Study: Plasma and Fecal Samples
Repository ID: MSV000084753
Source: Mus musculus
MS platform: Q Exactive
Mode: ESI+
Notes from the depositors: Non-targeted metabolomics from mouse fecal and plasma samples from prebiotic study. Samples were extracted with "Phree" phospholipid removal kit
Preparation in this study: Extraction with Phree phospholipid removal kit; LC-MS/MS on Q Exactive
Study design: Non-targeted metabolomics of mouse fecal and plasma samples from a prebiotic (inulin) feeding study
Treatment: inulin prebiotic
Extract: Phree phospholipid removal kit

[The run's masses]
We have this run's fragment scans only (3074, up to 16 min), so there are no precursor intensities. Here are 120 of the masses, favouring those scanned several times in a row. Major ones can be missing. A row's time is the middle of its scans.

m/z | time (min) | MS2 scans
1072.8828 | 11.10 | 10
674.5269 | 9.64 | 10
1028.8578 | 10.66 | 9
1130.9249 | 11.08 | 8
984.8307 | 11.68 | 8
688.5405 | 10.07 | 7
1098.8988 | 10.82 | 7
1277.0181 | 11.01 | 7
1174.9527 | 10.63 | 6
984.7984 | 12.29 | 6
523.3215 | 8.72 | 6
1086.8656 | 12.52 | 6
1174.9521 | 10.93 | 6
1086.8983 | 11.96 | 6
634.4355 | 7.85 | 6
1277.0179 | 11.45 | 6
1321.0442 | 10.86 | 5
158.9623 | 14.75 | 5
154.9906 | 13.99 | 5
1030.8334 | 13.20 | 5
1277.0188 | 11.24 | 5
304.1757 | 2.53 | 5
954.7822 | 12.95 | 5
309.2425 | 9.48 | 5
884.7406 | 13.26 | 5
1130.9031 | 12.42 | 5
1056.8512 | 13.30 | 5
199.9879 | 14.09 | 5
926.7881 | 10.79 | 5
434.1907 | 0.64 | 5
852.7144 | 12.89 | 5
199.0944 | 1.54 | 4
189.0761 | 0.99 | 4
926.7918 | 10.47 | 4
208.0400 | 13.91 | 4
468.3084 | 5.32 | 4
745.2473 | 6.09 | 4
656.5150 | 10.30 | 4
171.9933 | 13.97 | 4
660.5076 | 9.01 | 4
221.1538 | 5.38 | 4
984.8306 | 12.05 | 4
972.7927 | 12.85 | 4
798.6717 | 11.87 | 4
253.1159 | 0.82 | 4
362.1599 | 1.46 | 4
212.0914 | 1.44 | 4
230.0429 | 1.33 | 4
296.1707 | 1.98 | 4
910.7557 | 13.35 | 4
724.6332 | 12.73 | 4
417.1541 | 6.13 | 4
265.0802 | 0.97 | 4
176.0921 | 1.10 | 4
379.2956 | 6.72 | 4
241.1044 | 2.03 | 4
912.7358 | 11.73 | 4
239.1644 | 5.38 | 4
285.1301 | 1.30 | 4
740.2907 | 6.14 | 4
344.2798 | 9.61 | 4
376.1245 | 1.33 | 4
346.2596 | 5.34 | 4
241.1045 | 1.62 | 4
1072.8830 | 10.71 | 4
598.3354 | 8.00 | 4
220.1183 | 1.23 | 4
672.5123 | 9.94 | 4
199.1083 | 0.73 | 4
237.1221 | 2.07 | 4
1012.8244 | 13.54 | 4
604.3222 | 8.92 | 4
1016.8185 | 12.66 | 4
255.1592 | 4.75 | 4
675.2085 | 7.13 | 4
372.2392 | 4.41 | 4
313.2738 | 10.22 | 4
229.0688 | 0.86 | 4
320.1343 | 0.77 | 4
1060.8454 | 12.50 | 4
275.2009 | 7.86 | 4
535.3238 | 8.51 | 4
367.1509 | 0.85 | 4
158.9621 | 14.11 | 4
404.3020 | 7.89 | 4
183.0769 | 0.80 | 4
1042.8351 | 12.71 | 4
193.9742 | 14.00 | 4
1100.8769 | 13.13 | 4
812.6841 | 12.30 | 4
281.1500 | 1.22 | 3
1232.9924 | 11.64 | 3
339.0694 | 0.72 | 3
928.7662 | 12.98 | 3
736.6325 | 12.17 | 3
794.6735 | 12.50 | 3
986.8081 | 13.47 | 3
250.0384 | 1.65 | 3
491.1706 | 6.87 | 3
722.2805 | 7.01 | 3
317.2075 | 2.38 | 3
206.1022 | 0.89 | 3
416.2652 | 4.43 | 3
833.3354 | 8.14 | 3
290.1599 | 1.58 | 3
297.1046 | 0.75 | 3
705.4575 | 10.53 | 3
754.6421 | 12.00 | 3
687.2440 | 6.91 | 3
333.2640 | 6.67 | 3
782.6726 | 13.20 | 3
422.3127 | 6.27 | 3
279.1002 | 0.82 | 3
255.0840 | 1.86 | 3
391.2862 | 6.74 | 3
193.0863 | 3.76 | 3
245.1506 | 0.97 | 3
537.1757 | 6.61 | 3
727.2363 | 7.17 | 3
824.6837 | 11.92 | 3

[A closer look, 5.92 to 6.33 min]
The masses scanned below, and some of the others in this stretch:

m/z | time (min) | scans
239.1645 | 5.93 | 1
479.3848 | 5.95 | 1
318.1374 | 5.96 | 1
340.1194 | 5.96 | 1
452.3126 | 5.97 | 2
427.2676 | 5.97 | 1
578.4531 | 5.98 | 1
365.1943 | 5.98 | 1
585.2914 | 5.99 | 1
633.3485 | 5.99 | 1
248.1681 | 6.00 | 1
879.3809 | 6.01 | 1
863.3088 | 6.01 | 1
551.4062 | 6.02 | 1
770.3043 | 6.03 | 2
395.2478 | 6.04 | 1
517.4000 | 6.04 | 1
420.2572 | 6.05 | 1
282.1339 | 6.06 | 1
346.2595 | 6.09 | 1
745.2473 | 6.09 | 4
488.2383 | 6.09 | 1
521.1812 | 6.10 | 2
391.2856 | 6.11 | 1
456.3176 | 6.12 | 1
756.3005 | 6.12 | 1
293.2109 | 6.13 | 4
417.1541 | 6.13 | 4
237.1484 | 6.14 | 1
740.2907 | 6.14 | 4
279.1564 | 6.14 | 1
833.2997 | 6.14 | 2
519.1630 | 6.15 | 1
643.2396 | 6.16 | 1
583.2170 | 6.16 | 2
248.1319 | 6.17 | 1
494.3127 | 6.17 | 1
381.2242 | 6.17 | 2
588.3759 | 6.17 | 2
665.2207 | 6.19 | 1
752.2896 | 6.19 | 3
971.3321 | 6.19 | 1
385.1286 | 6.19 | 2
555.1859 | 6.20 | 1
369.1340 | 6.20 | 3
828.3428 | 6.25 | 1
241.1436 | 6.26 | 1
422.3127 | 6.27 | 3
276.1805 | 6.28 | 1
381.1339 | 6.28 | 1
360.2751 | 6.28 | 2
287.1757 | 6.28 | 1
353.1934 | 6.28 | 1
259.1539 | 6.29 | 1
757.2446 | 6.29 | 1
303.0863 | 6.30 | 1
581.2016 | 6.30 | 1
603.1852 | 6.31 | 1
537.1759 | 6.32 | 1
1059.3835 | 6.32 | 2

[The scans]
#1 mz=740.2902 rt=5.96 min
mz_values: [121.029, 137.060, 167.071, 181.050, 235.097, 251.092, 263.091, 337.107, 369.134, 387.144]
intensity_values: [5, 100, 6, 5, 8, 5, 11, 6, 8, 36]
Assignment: Likely formula C38H42O14 ([M+NH4]+, ion C38H46NO14+). (p = 0.97).
Fragment ions: 121.029 C7H5O2+; 137.060 C8H9O2+; 167.071 C9H11O3+; 181.050 C9H9O4+; 235.097 C13H15O4+; 251.092 C13H15O5+; 263.091 C14H15O5+; 337.107 C20H17O5+; 369.134 C21H21O6+; 387.144 C21H23O7+

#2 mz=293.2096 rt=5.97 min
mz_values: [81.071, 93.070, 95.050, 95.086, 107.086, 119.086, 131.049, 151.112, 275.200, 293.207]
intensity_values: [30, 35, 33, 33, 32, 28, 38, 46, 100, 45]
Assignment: Ion formula C18H29O3+; adduct and structure open. (p = 1.00). Class: Fatty Acyls.
Fragment ions: 81.071 C6H9+; 93.070 C7H9+; 95.050 C6H7O+; 95.086 C7H11+; 107.086 C8H11+; 119.086 C9H11+; 131.049 C9H7O+; 151.112 C10H15O+

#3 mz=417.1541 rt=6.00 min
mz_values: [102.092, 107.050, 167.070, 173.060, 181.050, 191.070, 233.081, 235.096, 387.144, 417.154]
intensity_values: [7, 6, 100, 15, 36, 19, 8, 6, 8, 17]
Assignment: Tentatively Ciwujiatone, COc1cc(C(=O)C2COC(c3cc(OC)c(O)c(OC)c3)C2CO)cc(OC)c1O (C22H26O9, [M+H-H2O]+). (p = 0.59). Class: Furanoid lignans.
Structure candidates for C22H26O9 [M+H-H2O]+, most likely first: Ciwujiatone, COc1cc(C(=O)C2COC(c3cc(OC)c(O)c(OC)c3)C2CO)cc(OC)c1O, p=0.59; COc1cc(C2OCC3C2COC3(O)c2cc(OC)c(O)c(OC)c2)cc(OC)c1O (in silico), p=0.03; something else, p=0.38
Fragment ions: 107.050 C7H7O+; 167.070 C9H11O3+; 173.060 C11H9O2+; 181.050 C9H9O4+; 191.070 C11H11O3+; 233.081 C13H13O4+; 235.096 C13H15O4+; 387.144 C21H23O7+ loss of CH2O; 417.154 C22H25O8+ precursor

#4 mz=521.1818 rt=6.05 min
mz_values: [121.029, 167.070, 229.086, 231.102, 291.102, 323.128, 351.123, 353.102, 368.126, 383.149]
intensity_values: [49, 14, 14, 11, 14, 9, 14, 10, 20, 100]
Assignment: Likely formula C29H28O9 ([M+H]+, ion C29H29O9+). (p = 0.71).
Fragment ions: 121.029 C7H5O2+; 167.070 C9H11O3+; 229.086 C14H13O3+; 231.102 C14H15O3+; 291.102 C19H15O3+; 323.128 C20H19O4+; 351.123 C21H19O5+; 353.102 C20H17O6+; 368.126 C21H20O6+•; 383.149 C22H23O6+

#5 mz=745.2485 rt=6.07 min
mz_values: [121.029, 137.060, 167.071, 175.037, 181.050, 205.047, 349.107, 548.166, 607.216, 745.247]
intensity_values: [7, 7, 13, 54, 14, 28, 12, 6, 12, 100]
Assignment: Elutes with scan 1, and together they fit one molecule, C38H42O14, as [M+NH4]+ there and [M+Na]+ here. The ion is then C38H42NaO14+.
Fragment ions: 121.029 C7H5O2+; 137.060 C8H9O2+; 167.071 C9H11O3+; 175.037 C8H8NaO3+; 181.050 C9H9O4+; 205.047 C9H10NaO4+; 349.107 C21H17O5+; 548.166 C28H29NaO10+•; 745.247 C38H42NaO14+ precursor

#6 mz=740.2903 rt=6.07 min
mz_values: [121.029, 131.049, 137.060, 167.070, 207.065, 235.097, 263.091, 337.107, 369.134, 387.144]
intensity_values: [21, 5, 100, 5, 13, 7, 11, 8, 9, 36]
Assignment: Likely formula C38H42O14 ([M+NH4]+, ion C38H46NO14+). (p = 0.98).
Fragment ions: 121.029 C7H5O2+; 131.049 C9H7O+; 137.060 C8H9O2+; 167.070 C9H11O3+; 207.065 C11H11O4+; 235.097 C13H15O4+; 263.091 C14H15O5+; 337.107 C20H17O5+; 369.134 C21H21O6+; 387.144 C21H23O7+

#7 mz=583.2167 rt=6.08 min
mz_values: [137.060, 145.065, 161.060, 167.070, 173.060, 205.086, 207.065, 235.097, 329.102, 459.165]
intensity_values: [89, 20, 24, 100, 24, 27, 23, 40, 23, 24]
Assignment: Likely formula C31H34O11 ([M+H]+, ion C31H35O11+). (p = 0.86).
Fragment ions: 137.060 C8H9O2+; 145.065 C10H9O+; 161.060 C10H9O2+; 167.070 C9H11O3+; 173.060 C11H9O2+; 205.086 C12H13O3+; 207.065 C11H11O4+; 235.097 C13H15O4+; 329.102 C18H17O6+; 459.165 C24H27O9+

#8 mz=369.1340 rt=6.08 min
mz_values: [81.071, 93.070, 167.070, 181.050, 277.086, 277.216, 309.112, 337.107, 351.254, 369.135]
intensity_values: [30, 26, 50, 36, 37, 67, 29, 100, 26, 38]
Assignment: Best ion formula, uncertain: C21H21O6+. (p = 0.71).
Fragment ions: 81.071 C6H9+; 93.070 C7H9+; 167.070 C9H11O3+; 181.050 C9H9O4+; 277.086 C18H13O3+ loss of C3H8O3; 309.112 C19H17O4+ loss of C2H4O2; 337.107 C20H17O5+ loss of CH4O; 369.135 C21H21O6+ precursor

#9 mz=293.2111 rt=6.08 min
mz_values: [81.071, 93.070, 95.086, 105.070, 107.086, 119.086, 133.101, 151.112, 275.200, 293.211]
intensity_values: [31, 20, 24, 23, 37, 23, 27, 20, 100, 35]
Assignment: Ion formula C18H29O3+; adduct and structure open. (p = 1.00). Class: Fatty Acyls.
Fragment ions: 81.071 C6H9+; 93.070 C7H9+; 95.086 C7H11+; 105.070 C8H9+; 107.086 C8H11+; 119.086 C9H11+; 133.101 C10H13+; 151.112 C10H15O+; 275.200 C18H27O2+ loss of H2O; 293.211 C18H29O3+ precursor

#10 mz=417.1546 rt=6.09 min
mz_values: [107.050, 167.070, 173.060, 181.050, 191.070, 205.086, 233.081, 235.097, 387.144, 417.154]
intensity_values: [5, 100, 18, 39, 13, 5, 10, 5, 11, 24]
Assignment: Tentatively Ciwujiatone, COc1cc(C(=O)C2COC(c3cc(OC)c(O)c(OC)c3)C2CO)cc(OC)c1O (C22H26O9, [M+H-H2O]+). (p = 0.59). Class: Furanoid lignans.
Structure candidates for C22H26O9 [M+H-H2O]+, most likely first: Ciwujiatone, COc1cc(C(=O)C2COC(c3cc(OC)c(O)c(OC)c3)C2CO)cc(OC)c1O, p=0.59; COc1cc(C2OCC3C2COC3(O)c2cc(OC)c(O)c(OC)c2)cc(OC)c1O (in silico), p=0.03; something else, p=0.38
Fragment ions: 107.050 C7H7O+; 167.070 C9H11O3+; 173.060 C11H9O2+; 181.050 C9H9O4+; 191.070 C11H11O3+; 205.086 C12H13O3+; 233.081 C13H13O4+; 235.097 C13H15O4+; 387.144 C21H23O7+ loss of CH2O; 417.154 C22H25O8+ precursor

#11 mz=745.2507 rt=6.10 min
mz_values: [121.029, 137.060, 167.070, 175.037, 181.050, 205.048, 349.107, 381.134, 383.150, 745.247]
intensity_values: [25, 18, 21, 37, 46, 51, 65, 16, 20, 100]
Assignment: Elutes with scan 1, and together they fit one molecule, C38H42O14, as [M+NH4]+ there and [M+Na]+ here. That would make the ion C38H42NaO14+.
Fragment ions: 121.029 C7H5O2+; 137.060 C8H9O2+; 167.070 C9H11O3+; 175.037 C8H8NaO3+; 181.050 C9H9O4+; 205.048 C9H10NaO4+; 349.107 C21H17O5+; 383.150 C22H23O6+; 745.247 C38H42NaO14+ precursor

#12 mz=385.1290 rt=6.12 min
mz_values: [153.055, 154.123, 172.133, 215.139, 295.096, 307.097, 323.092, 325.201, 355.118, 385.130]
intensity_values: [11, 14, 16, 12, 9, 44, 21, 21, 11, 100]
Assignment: Best ion formula, uncertain: C21H21O7+. (p = 0.86).
Fragment ions: 153.055 C8H9O3+; 295.096 C18H15O4+ loss of C3H6O3; 307.097 C19H15O4+ loss of C2H6O3; 323.092 C19H15O5+ loss of C2H6O2; 355.118 C20H19O6+ loss of CH2O; 385.130 C21H21O7+ precursor

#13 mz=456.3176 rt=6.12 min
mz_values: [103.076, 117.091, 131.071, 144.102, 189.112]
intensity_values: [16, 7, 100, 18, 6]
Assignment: Likely formula C21H42O9 ([M+NH4]+, ion C21H46NO9+). (p = 0.97). Class: Organooxygen compounds.
Structure candidates for C21H42O9 [M+NH4]+, most likely first: CC(O)COC(C)COC(C)COC(C)COC(C)COC(C)COC(C)C(=O)O (in silico), p=0.19; CC(O)COC(C)COC(C)COC(C)COC(C)COC(C)COCCC(=O)O, p=0.08; something else, p=0.73
Fragment ions: 103.076 C5H11O2+; 117.091 C6H13O2+; 131.071 C6H11O3+; 189.112 C9H17O4+

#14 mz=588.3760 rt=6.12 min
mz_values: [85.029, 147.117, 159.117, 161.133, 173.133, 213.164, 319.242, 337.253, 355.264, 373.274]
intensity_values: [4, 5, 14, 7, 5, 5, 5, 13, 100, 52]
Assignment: Likely formula C30H50O10 ([M+NH4]+, ion C30H54NO10+). Much of the strong signal is not assigned to this ion.

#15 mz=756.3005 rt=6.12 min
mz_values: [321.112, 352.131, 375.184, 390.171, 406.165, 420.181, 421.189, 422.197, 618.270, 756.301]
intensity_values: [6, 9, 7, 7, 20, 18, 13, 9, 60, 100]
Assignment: Candidate ion formulas, none certain: C42H46NO12+, score 0.23.

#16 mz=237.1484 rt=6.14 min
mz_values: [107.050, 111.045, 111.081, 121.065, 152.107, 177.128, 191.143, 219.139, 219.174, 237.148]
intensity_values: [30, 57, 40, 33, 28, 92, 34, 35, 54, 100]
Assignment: Ion formula C14H21O3+; adduct and structure open. (p = 0.99).
Fragment ions: 107.050 C7H7O+; 111.045 C6H7O2+; 111.081 C7H11O+; 121.065 C8H9O+; 177.128 C12H17O+ loss of C2H4O2; 191.143 C13H19O+ loss of CH2O2; 219.139 C14H19O2+ loss of H2O; 237.148 C14H21O3+ precursor

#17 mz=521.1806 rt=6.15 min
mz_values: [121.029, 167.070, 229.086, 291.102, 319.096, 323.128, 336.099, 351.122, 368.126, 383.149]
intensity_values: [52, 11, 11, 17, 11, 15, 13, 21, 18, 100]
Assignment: Likely formula C29H28O9 ([M+H]+, ion C29H29O9+). (p = 0.71).
Fragment ions: 121.029 C7H5O2+; 167.070 C9H11O3+; 229.086 C14H13O3+; 291.102 C19H15O3+; 319.096 C20H15O4+; 323.128 C20H19O4+; 336.099 C20H16O5+•; 351.122 C21H19O5+; 368.126 C21H20O6+•; 383.149 C22H23O6+

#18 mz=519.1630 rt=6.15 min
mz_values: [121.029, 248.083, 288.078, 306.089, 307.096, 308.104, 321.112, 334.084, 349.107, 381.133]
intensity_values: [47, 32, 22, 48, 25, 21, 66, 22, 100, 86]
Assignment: Ion formula C29H27O9+; adduct and structure open. (p = 0.98).
Fragment ions: 121.029 C7H5O2+; 248.083 C17H12O2+•; 288.078 C19H12O3+•; 306.089 C19H14O4+•; 307.096 C19H15O4+; 308.104 C19H16O4+•; 321.112 C20H17O4+; 334.084 C20H14O5+•; 349.107 C21H17O5+; 381.133 C22H21O6+

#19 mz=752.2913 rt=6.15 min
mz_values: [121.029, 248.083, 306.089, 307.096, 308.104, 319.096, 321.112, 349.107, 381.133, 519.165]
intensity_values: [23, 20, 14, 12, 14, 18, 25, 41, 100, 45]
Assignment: Best ion formula, uncertain: C39H46NO14+. This ion alone may not settle the call. (p = 0.55).
Fragment ions: 121.029 C7H5O2+; 248.083 C17H12O2+•; 306.089 C19H14O4+•; 307.096 C19H15O4+; 308.104 C19H16O4+•; 319.096 C20H15O4+; 321.112 C20H17O4+; 349.107 C21H17O5+; 381.133 C22H21O6+; 519.165 C29H27O9+

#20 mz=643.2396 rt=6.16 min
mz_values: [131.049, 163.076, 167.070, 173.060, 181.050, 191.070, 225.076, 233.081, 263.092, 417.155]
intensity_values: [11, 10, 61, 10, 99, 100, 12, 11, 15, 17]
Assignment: [M+H]+, C33H38O13, c1c(C2OCC3C(c4cc(OC)c(O)c(OC)c4)OCC23)cc(OC)c(OC(CO)C(=O)c2cc(OC)c(O)c(OC)c2)c1OC, HDPP-syringaresinol [level 2].
Fragment ions: 131.049 C9H7O+; 163.076 C10H11O2+; 167.070 C9H11O3+; 173.060 C11H9O2+; 181.050 C9H9O4+ from *C(=O)c1cc(OC)c(O)c(OC)c1; 191.070 C11H11O3+; 225.076 C11H13O5+ from *C(CO)C(=O)c1cc(OC)c(O)c(OC)c1; 233.081 C13H13O4+; 263.092 C14H15O5+; 417.155 C22H25O8+

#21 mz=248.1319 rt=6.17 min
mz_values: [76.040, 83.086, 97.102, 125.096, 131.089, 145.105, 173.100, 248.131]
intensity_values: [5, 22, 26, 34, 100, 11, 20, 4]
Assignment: Ion formula C11H22NO3S+; adduct and structure open. (p = 0.99). Class: Carboxylic acids and derivatives.
Fragment ions: 76.040 C2H6NO2+; 83.086 C6H11+; 97.102 C7H13+; 125.096 C8H13O+; 131.089 C7H15S+; 145.105 C8H17S+; 173.100 C9H17OS+ loss of C2H5NO2; 248.131 C11H22NO3S+ precursor

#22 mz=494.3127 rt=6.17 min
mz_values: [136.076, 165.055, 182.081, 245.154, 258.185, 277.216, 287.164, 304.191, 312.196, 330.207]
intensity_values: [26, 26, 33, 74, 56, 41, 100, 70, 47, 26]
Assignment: Ion formula C27H44NO7+; adduct and structure open. (p = 0.94).
Fragment ions: 136.076 C8H10NO+; 165.055 C9H9O3+; 182.081 C9H12NO3+; 245.154 C16H21O2+; 258.185 C17H24NO+; 277.216 C18H29O2+; 287.164 C18H23O3+; 304.191 C18H26NO3+; 330.207 C20H28NO3+

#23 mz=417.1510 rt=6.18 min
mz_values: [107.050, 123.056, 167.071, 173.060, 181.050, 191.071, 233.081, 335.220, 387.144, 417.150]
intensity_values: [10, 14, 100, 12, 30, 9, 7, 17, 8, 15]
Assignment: Candidate ion formulas, none certain: C17H25N2O10+, score 0.54. The first would be C17H24N2O10 as [M+H]+. Assuming C17H25N2O10+: fragment formulas: 233.081 C13H13O4+, 191.071 C11H11O3+, 181.050 C9H9O4+, 173.060 C11H9O2+, 167.071 C9H11O3+, 123.056 C6H7N2O+, 107.050 C7H7O+.

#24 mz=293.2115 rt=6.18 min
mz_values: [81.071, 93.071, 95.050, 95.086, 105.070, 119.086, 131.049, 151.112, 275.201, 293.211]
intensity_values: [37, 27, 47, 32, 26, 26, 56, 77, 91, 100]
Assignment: Ion formula C18H29O3+; adduct and structure open. (p = 1.00).
Fragment ions: 81.071 C6H9+; 93.071 C7H9+; 95.050 C6H7O+; 95.086 C7H11+; 105.070 C8H9+; 119.086 C9H11+; 131.049 C9H7O+; 151.112 C10H15O+; 275.201 C18H27O2+ loss of H2O; 293.211 C18H29O3+ precursor

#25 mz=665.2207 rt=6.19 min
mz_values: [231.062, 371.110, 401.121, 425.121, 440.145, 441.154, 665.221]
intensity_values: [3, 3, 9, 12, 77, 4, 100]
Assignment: Comes out with scan 20, and the two masses fit one molecule, C33H38O13, as [M+H]+ there and [M+Na]+ here. The ion is then C33H38NaO13+.
Structure candidates for C33H38O13 [M+Na]+, most likely first: HDPP-syringaresinol, COc1cc(C(=O)C(CO)Oc2c(OC)cc(C3OCC4C(c5cc(OC)c(O)c(OC)c5)OCC34)cc2OC)cc(OC)c1O (in silico), p=0.23; something else, p=0.77
Fragment ions: 231.062 C11H12NaO4+; 371.110 C18H20NaO7+; 401.121 C19H22NaO8+; 425.121 C21H22NaO8+; 440.145 C22H25NaO8+•; 665.221 C33H38NaO13+ precursor

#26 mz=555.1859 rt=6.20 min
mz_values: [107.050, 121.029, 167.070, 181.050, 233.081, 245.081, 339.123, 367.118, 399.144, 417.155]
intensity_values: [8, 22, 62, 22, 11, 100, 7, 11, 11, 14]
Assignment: Likely formula C29H30O11 ([M+H]+, ion C29H31O11+). (p = 0.96).
Fragment ions: 107.050 C7H7O+; 121.029 C7H5O2+; 167.070 C9H11O3+; 181.050 C9H9O4+; 233.081 C13H13O4+; 245.081 C14H13O4+; 339.123 C20H19O5+; 367.118 C21H19O6+; 399.144 C22H23O7+; 417.155 C22H25O8+

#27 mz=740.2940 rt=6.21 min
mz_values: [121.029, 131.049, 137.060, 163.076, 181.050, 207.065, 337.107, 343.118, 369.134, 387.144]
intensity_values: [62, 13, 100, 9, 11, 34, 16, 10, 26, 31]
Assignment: Likely formula C38H42O14 ([M+NH4]+, ion C38H46NO14+). (p = 0.97).
Fragment ions: 121.029 C7H5O2+; 131.049 C9H7O+; 137.060 C8H9O2+; 163.076 C10H11O2+; 181.050 C9H9O4+; 207.065 C11H11O4+; 337.107 C20H17O5+; 343.118 C19H19O6+; 369.134 C21H21O6+; 387.144 C21H23O7+

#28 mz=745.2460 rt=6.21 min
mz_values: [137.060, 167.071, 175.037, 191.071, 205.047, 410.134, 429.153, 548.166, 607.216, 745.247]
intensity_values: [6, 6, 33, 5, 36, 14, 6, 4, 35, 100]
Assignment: This mass peaks at the same time as that of scan 1, and together they fit one molecule, C38H42O14, as [M+NH4]+ there and [M+Na]+ here. That would make the ion C38H42NaO14+.
Fragment ions: 137.060 C8H9O2+; 167.071 C9H11O3+; 175.037 C8H8NaO3+; 191.071 C11H11O3+; 205.047 C9H10NaO4+; 410.134 C21H23NaO7+•; 429.153 C21H26NaO8+; 548.166 C28H29NaO10+•; 607.216 C31H36NaO11+; 745.247 C38H42NaO14+ precursor

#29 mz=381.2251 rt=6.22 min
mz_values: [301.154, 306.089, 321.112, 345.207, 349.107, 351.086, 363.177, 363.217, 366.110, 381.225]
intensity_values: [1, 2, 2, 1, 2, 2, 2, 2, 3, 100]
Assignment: Best ion formula, uncertain: C19H34NaO6+. This ion alone may not settle the call.

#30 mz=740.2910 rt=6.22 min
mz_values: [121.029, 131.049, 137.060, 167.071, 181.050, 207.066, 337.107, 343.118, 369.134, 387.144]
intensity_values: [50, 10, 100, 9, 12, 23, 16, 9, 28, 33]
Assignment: Likely formula C38H42O14 ([M+NH4]+, ion C38H46NO14+). (p = 0.97).
Fragment ions: 121.029 C7H5O2+; 131.049 C9H7O+; 137.060 C8H9O2+; 167.071 C9H11O3+; 181.050 C9H9O4+; 207.066 C11H11O4+; 337.107 C20H17O5+; 343.118 C19H19O6+; 369.134 C21H21O6+; 387.144 C21H23O7+

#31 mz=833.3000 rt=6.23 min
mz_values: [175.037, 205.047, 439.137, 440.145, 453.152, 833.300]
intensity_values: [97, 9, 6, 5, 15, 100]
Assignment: Likely formula C42H50O16 ([M+Na]+, ion C42H50NaO16+). (p = 0.84).
Structure candidates for C42H50O16 [M+Na]+, most likely first: COc1cc(C(O)C(CO)Oc2c(OC)cc(C3OCC4C(c5cc(OC)c(OC(CO)C(O)c6ccc(O)c(OC)c6)c(OC)c5)OCC34)cc2OC)ccc1O, p=0.22; COc1cc(C(O)C(CO)Oc2ccc(C(O)C(CO)Oc3c(OC)cc(C4OCC5C(c6cc(OC)c(O)c(OC)c6)OCC45)cc3OC)cc2OC)ccc1O, p=0.06; COc1cc(C(O)C(CO)Oc2c(OC)cc(C(O)C(CO)Oc3c(OC)cc(C4Oc5c(OC)cc(C=CCO)cc5C4CO)cc3OC)cc2OC)ccc1O, p=0.05; COc1cc(C(O)C(CO)Oc2c(OC)cc(C3OCC4C(c5cc(OC)c(OC(CO)C(O)c6cccc(O)c6OC)c(OC)c5)OCC34)cc2OC)ccc1O, p=0.04; something else, p=0.63
Fragment ions: 175.037 C8H8NaO3+; 205.047 C9H10NaO4+; 439.137 C22H24NaO8+; 453.152 C23H26NaO8+; 833.300 C42H50NaO16+ precursor

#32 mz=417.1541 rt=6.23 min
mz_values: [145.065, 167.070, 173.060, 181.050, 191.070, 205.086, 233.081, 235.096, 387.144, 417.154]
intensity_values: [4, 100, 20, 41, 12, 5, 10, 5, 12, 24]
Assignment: Tentatively Ciwujiatone, COc1cc(C(=O)C2COC(c3cc(OC)c(O)c(OC)c3)C2CO)cc(OC)c1O (C22H26O9, [M+H-H2O]+). (p = 0.59). Class: Furanoid lignans.
Structure candidates for C22H26O9 [M+H-H2O]+, most likely first: Ciwujiatone, COc1cc(C(=O)C2COC(c3cc(OC)c(O)c(OC)c3)C2CO)cc(OC)c1O, p=0.59; COc1cc(C2OCC3C2COC3(O)c2cc(OC)c(O)c(OC)c2)cc(OC)c1O (in silico), p=0.03; something else, p=0.38
Fragment ions: 145.065 C10H9O+; 167.070 C9H11O3+; 173.060 C11H9O2+; 181.050 C9H9O4+; 191.070 C11H11O3+; 205.086 C12H13O3+; 233.081 C13H13O4+; 235.096 C13H15O4+; 387.144 C21H23O7+ loss of CH2O; 417.154 C22H25O8+ precursor

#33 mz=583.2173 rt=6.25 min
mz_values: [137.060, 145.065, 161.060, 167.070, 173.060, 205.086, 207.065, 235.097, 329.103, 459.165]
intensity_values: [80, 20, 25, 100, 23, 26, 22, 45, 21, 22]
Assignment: Likely formula C31H34O11 ([M+H]+, ion C31H35O11+). (p = 0.86).
Fragment ions: 137.060 C8H9O2+; 145.065 C10H9O+; 161.060 C10H9O2+; 167.070 C9H11O3+; 173.060 C11H9O2+; 205.086 C12H13O3+; 207.065 C11H11O4+; 235.097 C13H15O4+; 329.103 C18H17O6+; 459.165 C24H27O9+

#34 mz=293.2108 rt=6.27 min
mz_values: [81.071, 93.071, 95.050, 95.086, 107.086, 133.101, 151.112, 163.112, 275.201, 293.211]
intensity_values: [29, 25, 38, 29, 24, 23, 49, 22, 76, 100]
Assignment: Ion formula C18H29O3+; adduct and structure open. (p = 1.00). Class: Fatty Acyls.
Fragment ions: 81.071 C6H9+; 93.071 C7H9+; 95.050 C6H7O+; 95.086 C7H11+; 107.086 C8H11+; 133.101 C10H13+; 151.112 C10H15O+; 163.112 C11H15O+; 275.201 C18H27O2+ loss of H2O; 293.211 C18H29O3+ precursor

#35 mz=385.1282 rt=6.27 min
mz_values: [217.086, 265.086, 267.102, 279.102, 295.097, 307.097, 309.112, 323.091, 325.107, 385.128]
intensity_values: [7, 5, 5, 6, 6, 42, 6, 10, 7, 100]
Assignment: Ion formula C21H21O7+; adduct and structure open. (p = 1.00).
Fragment ions: 217.086 C13H13O3+; 265.086 C17H13O3+; 267.102 C17H15O3+; 279.102 C18H15O3+; 295.097 C18H15O4+ loss of C3H6O3; 307.097 C19H15O4+ loss of C2H6O3; 309.112 C19H17O4+ loss of C2H4O3; 323.091 C19H15O5+ loss of C2H6O2; 325.107 C19H17O5+ loss of C2H4O2; 385.128 C21H21O7+ precursor

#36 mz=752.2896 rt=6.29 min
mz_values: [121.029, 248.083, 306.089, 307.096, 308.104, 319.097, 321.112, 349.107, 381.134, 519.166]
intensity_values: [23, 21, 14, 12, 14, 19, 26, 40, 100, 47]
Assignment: Candidate ion formulas, none certain: C32H51NO17P+, score 0.32.

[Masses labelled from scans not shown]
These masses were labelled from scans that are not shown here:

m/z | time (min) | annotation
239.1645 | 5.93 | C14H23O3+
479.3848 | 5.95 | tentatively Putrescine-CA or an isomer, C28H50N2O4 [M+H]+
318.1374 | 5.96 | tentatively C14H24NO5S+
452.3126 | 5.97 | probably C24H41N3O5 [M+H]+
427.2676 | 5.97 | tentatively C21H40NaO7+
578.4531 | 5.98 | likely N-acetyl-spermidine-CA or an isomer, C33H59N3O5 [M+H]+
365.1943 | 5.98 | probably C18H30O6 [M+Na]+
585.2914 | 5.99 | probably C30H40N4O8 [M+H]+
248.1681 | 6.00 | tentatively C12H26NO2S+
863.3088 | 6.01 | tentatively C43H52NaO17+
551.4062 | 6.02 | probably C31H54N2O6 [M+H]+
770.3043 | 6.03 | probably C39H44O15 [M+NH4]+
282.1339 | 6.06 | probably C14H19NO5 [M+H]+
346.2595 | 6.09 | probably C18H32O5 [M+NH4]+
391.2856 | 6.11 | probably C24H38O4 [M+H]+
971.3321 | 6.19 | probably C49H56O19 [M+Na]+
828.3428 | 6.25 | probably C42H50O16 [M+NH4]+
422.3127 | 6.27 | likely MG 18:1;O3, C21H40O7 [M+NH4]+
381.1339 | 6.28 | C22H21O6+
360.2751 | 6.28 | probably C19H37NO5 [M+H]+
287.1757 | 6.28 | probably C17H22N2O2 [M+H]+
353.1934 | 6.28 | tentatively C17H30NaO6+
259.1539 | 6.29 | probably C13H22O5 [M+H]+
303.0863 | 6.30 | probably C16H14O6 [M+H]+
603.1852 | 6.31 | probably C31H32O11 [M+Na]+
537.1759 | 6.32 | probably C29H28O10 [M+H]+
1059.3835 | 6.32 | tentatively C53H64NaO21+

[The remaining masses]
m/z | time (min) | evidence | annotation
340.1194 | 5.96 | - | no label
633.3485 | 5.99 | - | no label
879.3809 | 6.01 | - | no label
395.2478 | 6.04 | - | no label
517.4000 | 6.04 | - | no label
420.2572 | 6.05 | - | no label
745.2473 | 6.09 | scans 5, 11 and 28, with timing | probably [M+Na]+ of the molecule that gives 740.2907 (C38H42O14)
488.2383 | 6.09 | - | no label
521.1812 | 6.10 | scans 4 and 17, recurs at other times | probably C29H28O9 [M+H]+ (perhaps background, or a peak's tail)
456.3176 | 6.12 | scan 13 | probably C21H42O9 [M+NH4]+
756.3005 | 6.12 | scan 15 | no label
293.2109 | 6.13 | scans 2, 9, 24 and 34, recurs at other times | C18H29O3+ (perhaps background, or a peak's tail)
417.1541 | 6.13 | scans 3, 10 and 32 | tentatively Ciwujiatone, C22H26O9 [M+H-H2O]+
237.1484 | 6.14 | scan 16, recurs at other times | C14H21O3+ (perhaps background, or a peak's tail)
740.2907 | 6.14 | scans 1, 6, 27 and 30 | probably C38H42O14 [M+NH4]+
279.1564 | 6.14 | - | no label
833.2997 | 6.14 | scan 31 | probably C42H50O16 [M+Na]+
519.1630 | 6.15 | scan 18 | C29H27O9+
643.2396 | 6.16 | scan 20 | putatively HDPP-syringaresinol, C33H38O13 [M+H]+
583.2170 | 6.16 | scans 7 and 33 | probably C31H34O11 [M+H]+
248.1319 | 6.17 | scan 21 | C11H22NO3S+
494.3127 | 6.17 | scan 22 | C27H44NO7+
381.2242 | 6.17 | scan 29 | tentatively C19H34NaO6+
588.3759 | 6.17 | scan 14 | probably C30H50O10 [M+NH4]+ (the spectrum may be mixed)
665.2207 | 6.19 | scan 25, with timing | probably [M+Na]+ of the molecule that gives 643.2396 (putatively HDPP-syringaresinol)
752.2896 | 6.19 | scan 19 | tentatively C39H46NO14+
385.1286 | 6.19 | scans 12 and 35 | tentatively C21H21O7+
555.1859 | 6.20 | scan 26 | probably C29H30O11 [M+H]+
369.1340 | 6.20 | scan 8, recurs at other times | tentatively C21H21O6+ (perhaps background, or a peak's tail)
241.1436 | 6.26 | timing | probably [M+H-H2O]+ of the molecule that gives 259.1539 (C13H22O5)
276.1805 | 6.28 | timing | probably [M+NH4]+ of the molecule that gives 259.1539 (C13H22O5)
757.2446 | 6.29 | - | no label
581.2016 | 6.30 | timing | probably [M+H]+ of the molecule that gives 603.1852 (C31H32O11)

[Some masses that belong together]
- At 6.14 min, 2 masses probably come from one molecule, C38H42O14: 740.2907 [M+NH4]+ and 745.2473 [M+Na]+.
- At 6.16 min, 2 masses probably come from one molecule, putatively HDPP-syringaresinol (C33H38O13): 643.2396 [M+H]+ and 665.2207 [M+Na]+.
- At 6.29 min, 3 masses probably come from one molecule, C13H22O5: 259.1539 [M+H]+, 276.1805 [M+NH4]+ and 241.1436 [M+H-H2O]+.
- At 6.31 min, 2 masses probably come from one molecule, C31H32O11: 603.1852 [M+Na]+ and 581.2016 [M+H]+.